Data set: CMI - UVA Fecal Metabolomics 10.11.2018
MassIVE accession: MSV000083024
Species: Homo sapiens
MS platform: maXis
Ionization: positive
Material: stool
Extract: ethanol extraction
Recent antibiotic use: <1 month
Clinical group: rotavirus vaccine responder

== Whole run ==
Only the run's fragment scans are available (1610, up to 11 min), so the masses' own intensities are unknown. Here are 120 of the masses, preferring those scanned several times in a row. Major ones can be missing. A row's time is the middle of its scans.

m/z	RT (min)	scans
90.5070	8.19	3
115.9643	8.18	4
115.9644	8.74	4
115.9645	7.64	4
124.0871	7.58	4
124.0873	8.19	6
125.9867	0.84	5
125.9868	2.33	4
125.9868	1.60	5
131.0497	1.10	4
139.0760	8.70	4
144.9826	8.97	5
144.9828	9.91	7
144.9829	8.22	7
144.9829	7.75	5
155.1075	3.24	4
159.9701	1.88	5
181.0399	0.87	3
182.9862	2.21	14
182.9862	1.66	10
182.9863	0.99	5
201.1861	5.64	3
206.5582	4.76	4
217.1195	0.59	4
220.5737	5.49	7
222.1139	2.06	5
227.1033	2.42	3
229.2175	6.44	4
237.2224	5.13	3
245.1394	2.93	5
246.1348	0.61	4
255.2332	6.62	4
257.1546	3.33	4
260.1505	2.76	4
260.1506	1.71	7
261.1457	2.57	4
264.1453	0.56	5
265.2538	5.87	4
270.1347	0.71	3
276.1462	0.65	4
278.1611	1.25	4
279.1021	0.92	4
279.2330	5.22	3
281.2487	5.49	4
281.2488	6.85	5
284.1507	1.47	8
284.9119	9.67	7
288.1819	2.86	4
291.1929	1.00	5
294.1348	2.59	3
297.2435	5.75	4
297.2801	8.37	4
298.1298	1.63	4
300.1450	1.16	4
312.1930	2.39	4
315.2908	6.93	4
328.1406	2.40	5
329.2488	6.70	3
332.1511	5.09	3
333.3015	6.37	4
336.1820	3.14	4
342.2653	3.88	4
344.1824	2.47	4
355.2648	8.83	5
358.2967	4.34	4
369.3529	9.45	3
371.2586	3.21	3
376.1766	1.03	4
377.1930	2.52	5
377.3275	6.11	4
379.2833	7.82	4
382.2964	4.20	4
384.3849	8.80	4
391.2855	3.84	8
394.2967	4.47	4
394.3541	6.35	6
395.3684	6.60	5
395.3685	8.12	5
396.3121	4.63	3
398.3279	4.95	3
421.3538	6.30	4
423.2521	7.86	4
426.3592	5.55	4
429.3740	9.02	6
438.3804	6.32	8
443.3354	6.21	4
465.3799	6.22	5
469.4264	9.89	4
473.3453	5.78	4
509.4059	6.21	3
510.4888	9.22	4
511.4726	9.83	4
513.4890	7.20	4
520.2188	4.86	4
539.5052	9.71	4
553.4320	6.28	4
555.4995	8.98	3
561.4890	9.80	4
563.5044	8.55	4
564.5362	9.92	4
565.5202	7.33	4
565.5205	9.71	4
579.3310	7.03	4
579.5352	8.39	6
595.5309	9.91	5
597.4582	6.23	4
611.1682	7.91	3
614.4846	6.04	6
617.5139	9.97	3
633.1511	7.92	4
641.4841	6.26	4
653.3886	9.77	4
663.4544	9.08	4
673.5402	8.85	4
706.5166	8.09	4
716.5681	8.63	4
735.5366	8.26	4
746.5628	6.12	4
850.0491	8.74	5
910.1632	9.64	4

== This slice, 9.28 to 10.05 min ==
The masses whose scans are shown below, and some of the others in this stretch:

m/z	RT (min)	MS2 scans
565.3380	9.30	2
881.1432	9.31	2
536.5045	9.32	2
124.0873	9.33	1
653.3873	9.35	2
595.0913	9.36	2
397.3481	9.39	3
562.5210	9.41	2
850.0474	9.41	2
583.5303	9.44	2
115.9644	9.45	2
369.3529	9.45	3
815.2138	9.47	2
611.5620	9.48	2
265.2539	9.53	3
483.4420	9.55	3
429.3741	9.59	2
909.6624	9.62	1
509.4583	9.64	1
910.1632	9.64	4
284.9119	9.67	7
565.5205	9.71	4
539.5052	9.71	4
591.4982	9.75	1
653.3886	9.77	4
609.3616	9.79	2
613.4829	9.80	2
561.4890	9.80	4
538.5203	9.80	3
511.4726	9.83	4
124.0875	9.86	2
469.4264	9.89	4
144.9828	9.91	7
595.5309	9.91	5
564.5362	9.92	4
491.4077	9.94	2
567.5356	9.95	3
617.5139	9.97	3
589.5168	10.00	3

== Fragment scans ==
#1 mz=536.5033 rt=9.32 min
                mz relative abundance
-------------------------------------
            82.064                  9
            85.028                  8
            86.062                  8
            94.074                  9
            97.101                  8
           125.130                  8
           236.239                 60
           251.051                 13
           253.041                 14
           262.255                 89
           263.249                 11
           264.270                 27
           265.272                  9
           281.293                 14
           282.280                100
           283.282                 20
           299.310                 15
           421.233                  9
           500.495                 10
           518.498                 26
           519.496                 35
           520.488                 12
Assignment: The ion is C34H66NO3+. A better scan would help confirm this.

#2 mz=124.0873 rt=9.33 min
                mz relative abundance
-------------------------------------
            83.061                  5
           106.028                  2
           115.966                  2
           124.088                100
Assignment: The ion is C6H10N3+.
Annotated peaks: m/z 83.061 C4H7N2+; m/z 124.088 precursor

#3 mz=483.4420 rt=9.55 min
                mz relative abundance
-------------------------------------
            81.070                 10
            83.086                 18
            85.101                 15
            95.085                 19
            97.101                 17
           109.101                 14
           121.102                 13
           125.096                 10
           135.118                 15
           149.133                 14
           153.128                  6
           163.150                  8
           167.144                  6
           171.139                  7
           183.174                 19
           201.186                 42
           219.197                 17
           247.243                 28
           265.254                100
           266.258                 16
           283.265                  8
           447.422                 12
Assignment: Likely formula C30H58O4 ([M+H]+, ion C30H59O4+).
Annotated peaks: m/z 81.070 C6H9+; m/z 83.086 C6H11+; m/z 85.101 C6H13+; m/z 95.085 C7H11+; m/z 97.101 C7H13+; m/z 109.101 C8H13+; m/z 121.102 C9H13+; m/z 125.096 C8H13O+; m/z 135.118 C10H15+; m/z 149.133 C11H17+; m/z 153.128 C10H17O+; m/z 167.144 C11H19O+; m/z 171.139 C10H19O2+; m/z 183.174 C12H23O+; m/z 201.186 C12H25O2+; m/z 219.197 C12H27O3+; m/z 247.243 C18H31+; m/z 265.254 C18H33O+; m/z 283.265 C18H35O2+; m/z 447.422 C30H55O2+
Ranked candidates for C30H58O4 [M+H]+: 0.16 10-dodecanoyloxyoctadecanoic acid, CCCCCCCCCCCC(=O)OC(CCCCCCCC)CCCCCCCCC(=O)O; 0.08 12-dodecanoyloxyoctadecanoic acid, CCCCCCCCCCCC(=O)OC(CCCCCC)CCCCCCCCCCC(=O)O; 0.04 11-dodecanoyloxyoctadecanoic acid, CCCCCCCCCCCC(=O)OC(CCCCCCC)CCCCCCCCCC(=O)O; 0.04 FAHFA 30:0, CCCCCCCCCCCC(=O)OC(CCCCCCCCC)CCCCCCCC(=O)O; 0.03 13-dodecanoyloxyoctadecanoic acid, CCCCCCCCCCCC(=O)OC(CCCCC)CCCCCCCCCCCC(=O)O; 0.65 none of these

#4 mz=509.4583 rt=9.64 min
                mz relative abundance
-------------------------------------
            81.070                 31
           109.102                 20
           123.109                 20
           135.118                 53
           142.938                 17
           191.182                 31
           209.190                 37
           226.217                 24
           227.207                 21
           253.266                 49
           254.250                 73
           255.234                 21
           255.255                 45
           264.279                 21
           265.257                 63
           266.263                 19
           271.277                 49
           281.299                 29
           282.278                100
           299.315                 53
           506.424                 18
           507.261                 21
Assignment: Best ion formula, uncertain: C32H61O4+. Some main peaks are unassigned, so the spectrum may be mixed.

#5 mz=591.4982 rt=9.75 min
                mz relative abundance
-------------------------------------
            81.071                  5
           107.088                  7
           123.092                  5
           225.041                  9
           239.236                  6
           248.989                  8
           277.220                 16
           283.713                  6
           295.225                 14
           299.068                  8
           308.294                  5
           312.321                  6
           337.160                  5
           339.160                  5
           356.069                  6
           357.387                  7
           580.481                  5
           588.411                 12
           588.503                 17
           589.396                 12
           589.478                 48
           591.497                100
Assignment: Best ion formula, uncertain: C35H68NaO5+. This ion alone may not settle the call.

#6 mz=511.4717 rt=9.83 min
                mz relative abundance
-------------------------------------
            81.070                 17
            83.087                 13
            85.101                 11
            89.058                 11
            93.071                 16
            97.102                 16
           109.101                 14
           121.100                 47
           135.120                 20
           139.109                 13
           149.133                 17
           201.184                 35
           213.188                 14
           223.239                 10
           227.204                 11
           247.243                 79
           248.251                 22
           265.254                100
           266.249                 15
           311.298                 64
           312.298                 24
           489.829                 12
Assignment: Best ion formula, uncertain: C32H63O4+. A better scan would help confirm this.
Annotated peaks: m/z 81.070 C6H9+; m/z 83.087 C6H11+; m/z 85.101 C6H13+; m/z 93.071 C7H9+; m/z 97.102 C7H13+; m/z 109.101 C8H13+; m/z 149.133 C11H17+; m/z 247.243 C18H31+; m/z 265.254 C18H33O+

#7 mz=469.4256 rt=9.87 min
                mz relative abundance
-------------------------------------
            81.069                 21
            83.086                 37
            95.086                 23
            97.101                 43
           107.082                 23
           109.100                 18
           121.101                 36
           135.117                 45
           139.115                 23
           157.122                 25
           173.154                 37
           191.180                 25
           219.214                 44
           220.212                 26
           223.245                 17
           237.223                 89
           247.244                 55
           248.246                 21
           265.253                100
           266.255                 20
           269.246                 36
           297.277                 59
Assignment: Likely formula C29H56O4 ([M+H]+, ion C29H57O4+).
Annotated peaks: m/z 81.069 C6H9+; m/z 83.086 C6H11+; m/z 95.086 C7H11+; m/z 97.101 C7H13+; m/z 121.101 C9H13+; m/z 135.117 C10H15+; m/z 157.122 C9H17O2+; m/z 173.154 C10H21O2+; m/z 191.180 C14H23+; m/z 237.223 C16H29O+; m/z 247.244 C18H31+; m/z 265.253 C18H33O+
Ranked candidates for C29H56O4 [M+H]+: 0.06 12-hydroxy stearic acid-C10:0, CCCCCCCCCC(=O)OC(CCCCCCC)CCCCCCCCCCC(=O)O; 0.04 methyl 10-decanoyloxyoctadecanoate, CCCCCCCCCC(=O)OC(CCCCCCCC)CCCCCCCCC(=O)OC; 0.90 none of these

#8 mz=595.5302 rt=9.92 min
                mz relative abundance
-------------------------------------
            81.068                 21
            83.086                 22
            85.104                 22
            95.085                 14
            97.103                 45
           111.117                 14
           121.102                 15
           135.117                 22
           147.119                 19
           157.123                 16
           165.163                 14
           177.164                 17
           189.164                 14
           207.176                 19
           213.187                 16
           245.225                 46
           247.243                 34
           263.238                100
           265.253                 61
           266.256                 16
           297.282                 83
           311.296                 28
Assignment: Best ion formula, uncertain: C37H71O5+.
Annotated peaks: m/z 83.086 C6H11+; m/z 95.085 C7H11+; m/z 111.117 C8H15+; m/z 121.102 C9H13+; m/z 135.117 C10H15+; m/z 157.123 C9H17O2+; m/z 177.164 C13H21+; m/z 189.164 C14H21+; m/z 207.176 C14H23O+; m/z 247.243 C18H31+; m/z 263.238 C18H31O+; m/z 265.253 C18H33O+; m/z 311.296 C20H39O2+

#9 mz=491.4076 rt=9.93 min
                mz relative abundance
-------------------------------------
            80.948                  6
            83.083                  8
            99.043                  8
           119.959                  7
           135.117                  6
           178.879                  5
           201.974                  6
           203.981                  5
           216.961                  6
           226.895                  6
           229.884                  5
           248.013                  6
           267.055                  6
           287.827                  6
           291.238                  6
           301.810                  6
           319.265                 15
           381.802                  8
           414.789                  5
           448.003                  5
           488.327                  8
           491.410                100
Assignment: Appears at about the same time as scan 7, and the two masses fit one molecule, C29H56O4, as [M+H]+ there and [M+Na]+ here. That would make the ion C29H56NaO4+.

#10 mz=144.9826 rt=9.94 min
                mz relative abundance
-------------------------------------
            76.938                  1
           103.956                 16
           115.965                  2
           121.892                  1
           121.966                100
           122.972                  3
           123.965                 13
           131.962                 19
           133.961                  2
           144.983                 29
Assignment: Likely inorganic or metal-containing ion.

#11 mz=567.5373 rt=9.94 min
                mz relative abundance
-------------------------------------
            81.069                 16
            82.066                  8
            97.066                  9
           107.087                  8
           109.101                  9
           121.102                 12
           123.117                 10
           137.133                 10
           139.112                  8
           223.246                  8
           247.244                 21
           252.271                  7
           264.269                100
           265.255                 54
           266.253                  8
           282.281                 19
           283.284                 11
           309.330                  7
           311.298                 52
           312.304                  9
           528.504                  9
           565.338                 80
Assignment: The ion is C36H71O4+. A better scan would help confirm this. Some main peaks are unassigned, so the spectrum may be mixed.

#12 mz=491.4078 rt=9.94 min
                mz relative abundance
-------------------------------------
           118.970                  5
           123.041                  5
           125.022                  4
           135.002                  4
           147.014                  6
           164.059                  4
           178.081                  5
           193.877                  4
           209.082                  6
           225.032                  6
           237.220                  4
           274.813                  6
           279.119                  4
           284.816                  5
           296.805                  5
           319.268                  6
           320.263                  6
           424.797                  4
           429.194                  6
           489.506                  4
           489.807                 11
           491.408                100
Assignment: Appears at about the same time as scan 7, and the two masses fit one molecule, C29H56O4, as [M+H]+ there and [M+Na]+ here. So this ion is probably C29H56NaO4+.

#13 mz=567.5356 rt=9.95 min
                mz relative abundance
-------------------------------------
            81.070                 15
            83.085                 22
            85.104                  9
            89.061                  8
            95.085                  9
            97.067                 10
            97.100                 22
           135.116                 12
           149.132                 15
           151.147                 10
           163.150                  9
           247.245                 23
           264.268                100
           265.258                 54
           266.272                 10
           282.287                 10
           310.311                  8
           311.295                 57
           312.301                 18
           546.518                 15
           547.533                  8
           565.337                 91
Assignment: The ion is C36H71O4+. A better scan would help confirm this. Some main peaks are unassigned, so the spectrum may be mixed.

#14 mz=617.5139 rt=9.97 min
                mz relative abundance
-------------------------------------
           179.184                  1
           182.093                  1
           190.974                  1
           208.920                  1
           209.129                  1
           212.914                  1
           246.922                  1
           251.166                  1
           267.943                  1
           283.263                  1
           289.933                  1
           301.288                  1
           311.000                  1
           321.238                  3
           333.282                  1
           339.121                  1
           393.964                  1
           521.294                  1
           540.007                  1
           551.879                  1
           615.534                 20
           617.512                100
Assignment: Best ion formula, uncertain: C37H70NaO5+. This ion alone may not settle the call.

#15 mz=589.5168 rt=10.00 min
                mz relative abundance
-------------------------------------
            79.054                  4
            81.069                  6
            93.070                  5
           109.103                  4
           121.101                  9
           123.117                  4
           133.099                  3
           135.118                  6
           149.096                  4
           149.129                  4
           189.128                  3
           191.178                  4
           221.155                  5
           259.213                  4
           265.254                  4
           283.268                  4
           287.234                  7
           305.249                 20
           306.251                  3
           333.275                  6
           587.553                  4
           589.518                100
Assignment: Best ion formula, uncertain: C36H70NaO4+. A better scan would help confirm this.
Annotated peaks: m/z 79.054 C6H7+; m/z 93.070 C7H9+; m/z 121.101 C9H13+; m/z 123.117 C9H15+; m/z 135.118 C10H15+; m/z 149.096 C10H13O+; m/z 189.128 C13H17O+; m/z 221.155 C14H21O2+; m/z 265.254 C18H33O+; m/z 287.234 C18H32NaO+; m/z 305.249 C20H33O2+; m/z 589.518 precursor

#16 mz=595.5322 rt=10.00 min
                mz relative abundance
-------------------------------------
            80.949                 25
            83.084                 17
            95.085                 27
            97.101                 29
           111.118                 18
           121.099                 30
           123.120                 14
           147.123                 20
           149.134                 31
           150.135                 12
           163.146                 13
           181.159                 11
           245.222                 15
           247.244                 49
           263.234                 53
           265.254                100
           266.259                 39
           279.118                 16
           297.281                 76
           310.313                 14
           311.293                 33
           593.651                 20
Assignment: Best ion formula, uncertain: C37H71O5+.

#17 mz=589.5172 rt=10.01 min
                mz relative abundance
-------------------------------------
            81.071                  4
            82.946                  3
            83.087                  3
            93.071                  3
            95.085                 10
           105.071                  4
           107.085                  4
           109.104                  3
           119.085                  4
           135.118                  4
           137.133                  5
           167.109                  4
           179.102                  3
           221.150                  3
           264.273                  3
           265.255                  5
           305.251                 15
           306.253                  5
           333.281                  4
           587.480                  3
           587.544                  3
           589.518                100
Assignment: Best ion formula, uncertain: C36H70NaO4+. A better scan would help confirm this.

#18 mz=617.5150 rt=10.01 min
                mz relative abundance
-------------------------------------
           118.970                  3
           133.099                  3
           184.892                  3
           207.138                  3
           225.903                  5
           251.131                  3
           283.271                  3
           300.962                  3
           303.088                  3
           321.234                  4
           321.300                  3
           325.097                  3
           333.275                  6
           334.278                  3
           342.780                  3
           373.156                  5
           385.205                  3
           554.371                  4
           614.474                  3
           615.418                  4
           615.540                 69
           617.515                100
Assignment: Best ion formula, uncertain: C37H70NaO5+. This ion alone may not settle the call.

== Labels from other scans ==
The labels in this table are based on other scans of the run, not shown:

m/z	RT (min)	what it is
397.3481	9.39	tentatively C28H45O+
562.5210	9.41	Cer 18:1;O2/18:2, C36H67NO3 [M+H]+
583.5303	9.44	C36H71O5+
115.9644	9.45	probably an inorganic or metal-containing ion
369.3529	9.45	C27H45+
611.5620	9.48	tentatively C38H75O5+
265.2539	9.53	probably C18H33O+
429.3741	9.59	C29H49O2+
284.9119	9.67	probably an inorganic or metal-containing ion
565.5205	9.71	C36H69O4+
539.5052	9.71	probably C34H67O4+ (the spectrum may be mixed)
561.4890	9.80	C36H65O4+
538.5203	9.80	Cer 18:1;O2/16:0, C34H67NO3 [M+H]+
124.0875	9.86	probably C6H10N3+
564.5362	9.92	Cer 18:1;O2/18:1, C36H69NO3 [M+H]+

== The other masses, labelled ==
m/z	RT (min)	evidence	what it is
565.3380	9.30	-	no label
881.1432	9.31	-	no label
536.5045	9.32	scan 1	probably C34H66NO3+
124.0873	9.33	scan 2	C6H10N3+
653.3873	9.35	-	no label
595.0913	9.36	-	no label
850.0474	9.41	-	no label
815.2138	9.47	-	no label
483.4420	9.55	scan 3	probably C30H58O4 [M+H]+
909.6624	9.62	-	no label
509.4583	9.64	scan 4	tentatively C32H61O4+ (the spectrum may be mixed)
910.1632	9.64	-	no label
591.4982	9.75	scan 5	tentatively C35H68NaO5+
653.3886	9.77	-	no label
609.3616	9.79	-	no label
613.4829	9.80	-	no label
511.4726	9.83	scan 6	tentatively C32H63O4+
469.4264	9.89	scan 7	probably C29H56O4 [M+H]+
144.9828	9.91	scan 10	probably an inorganic or metal-containing ion
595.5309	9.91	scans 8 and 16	tentatively C37H71O5+
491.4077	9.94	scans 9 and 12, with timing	probably [M+Na]+ of the molecule that gives 469.4264 (C29H56O4)
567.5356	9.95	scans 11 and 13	probably C36H71O4+ (the spectrum may be mixed)
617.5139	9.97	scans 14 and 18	tentatively C37H70NaO5+
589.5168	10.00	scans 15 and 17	tentatively C36H70NaO4+

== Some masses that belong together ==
- At 9.89 min, 2 masses probably come from one molecule, C29H56O4: 469.4264 [M+H]+ and 491.4077 [M+Na]+.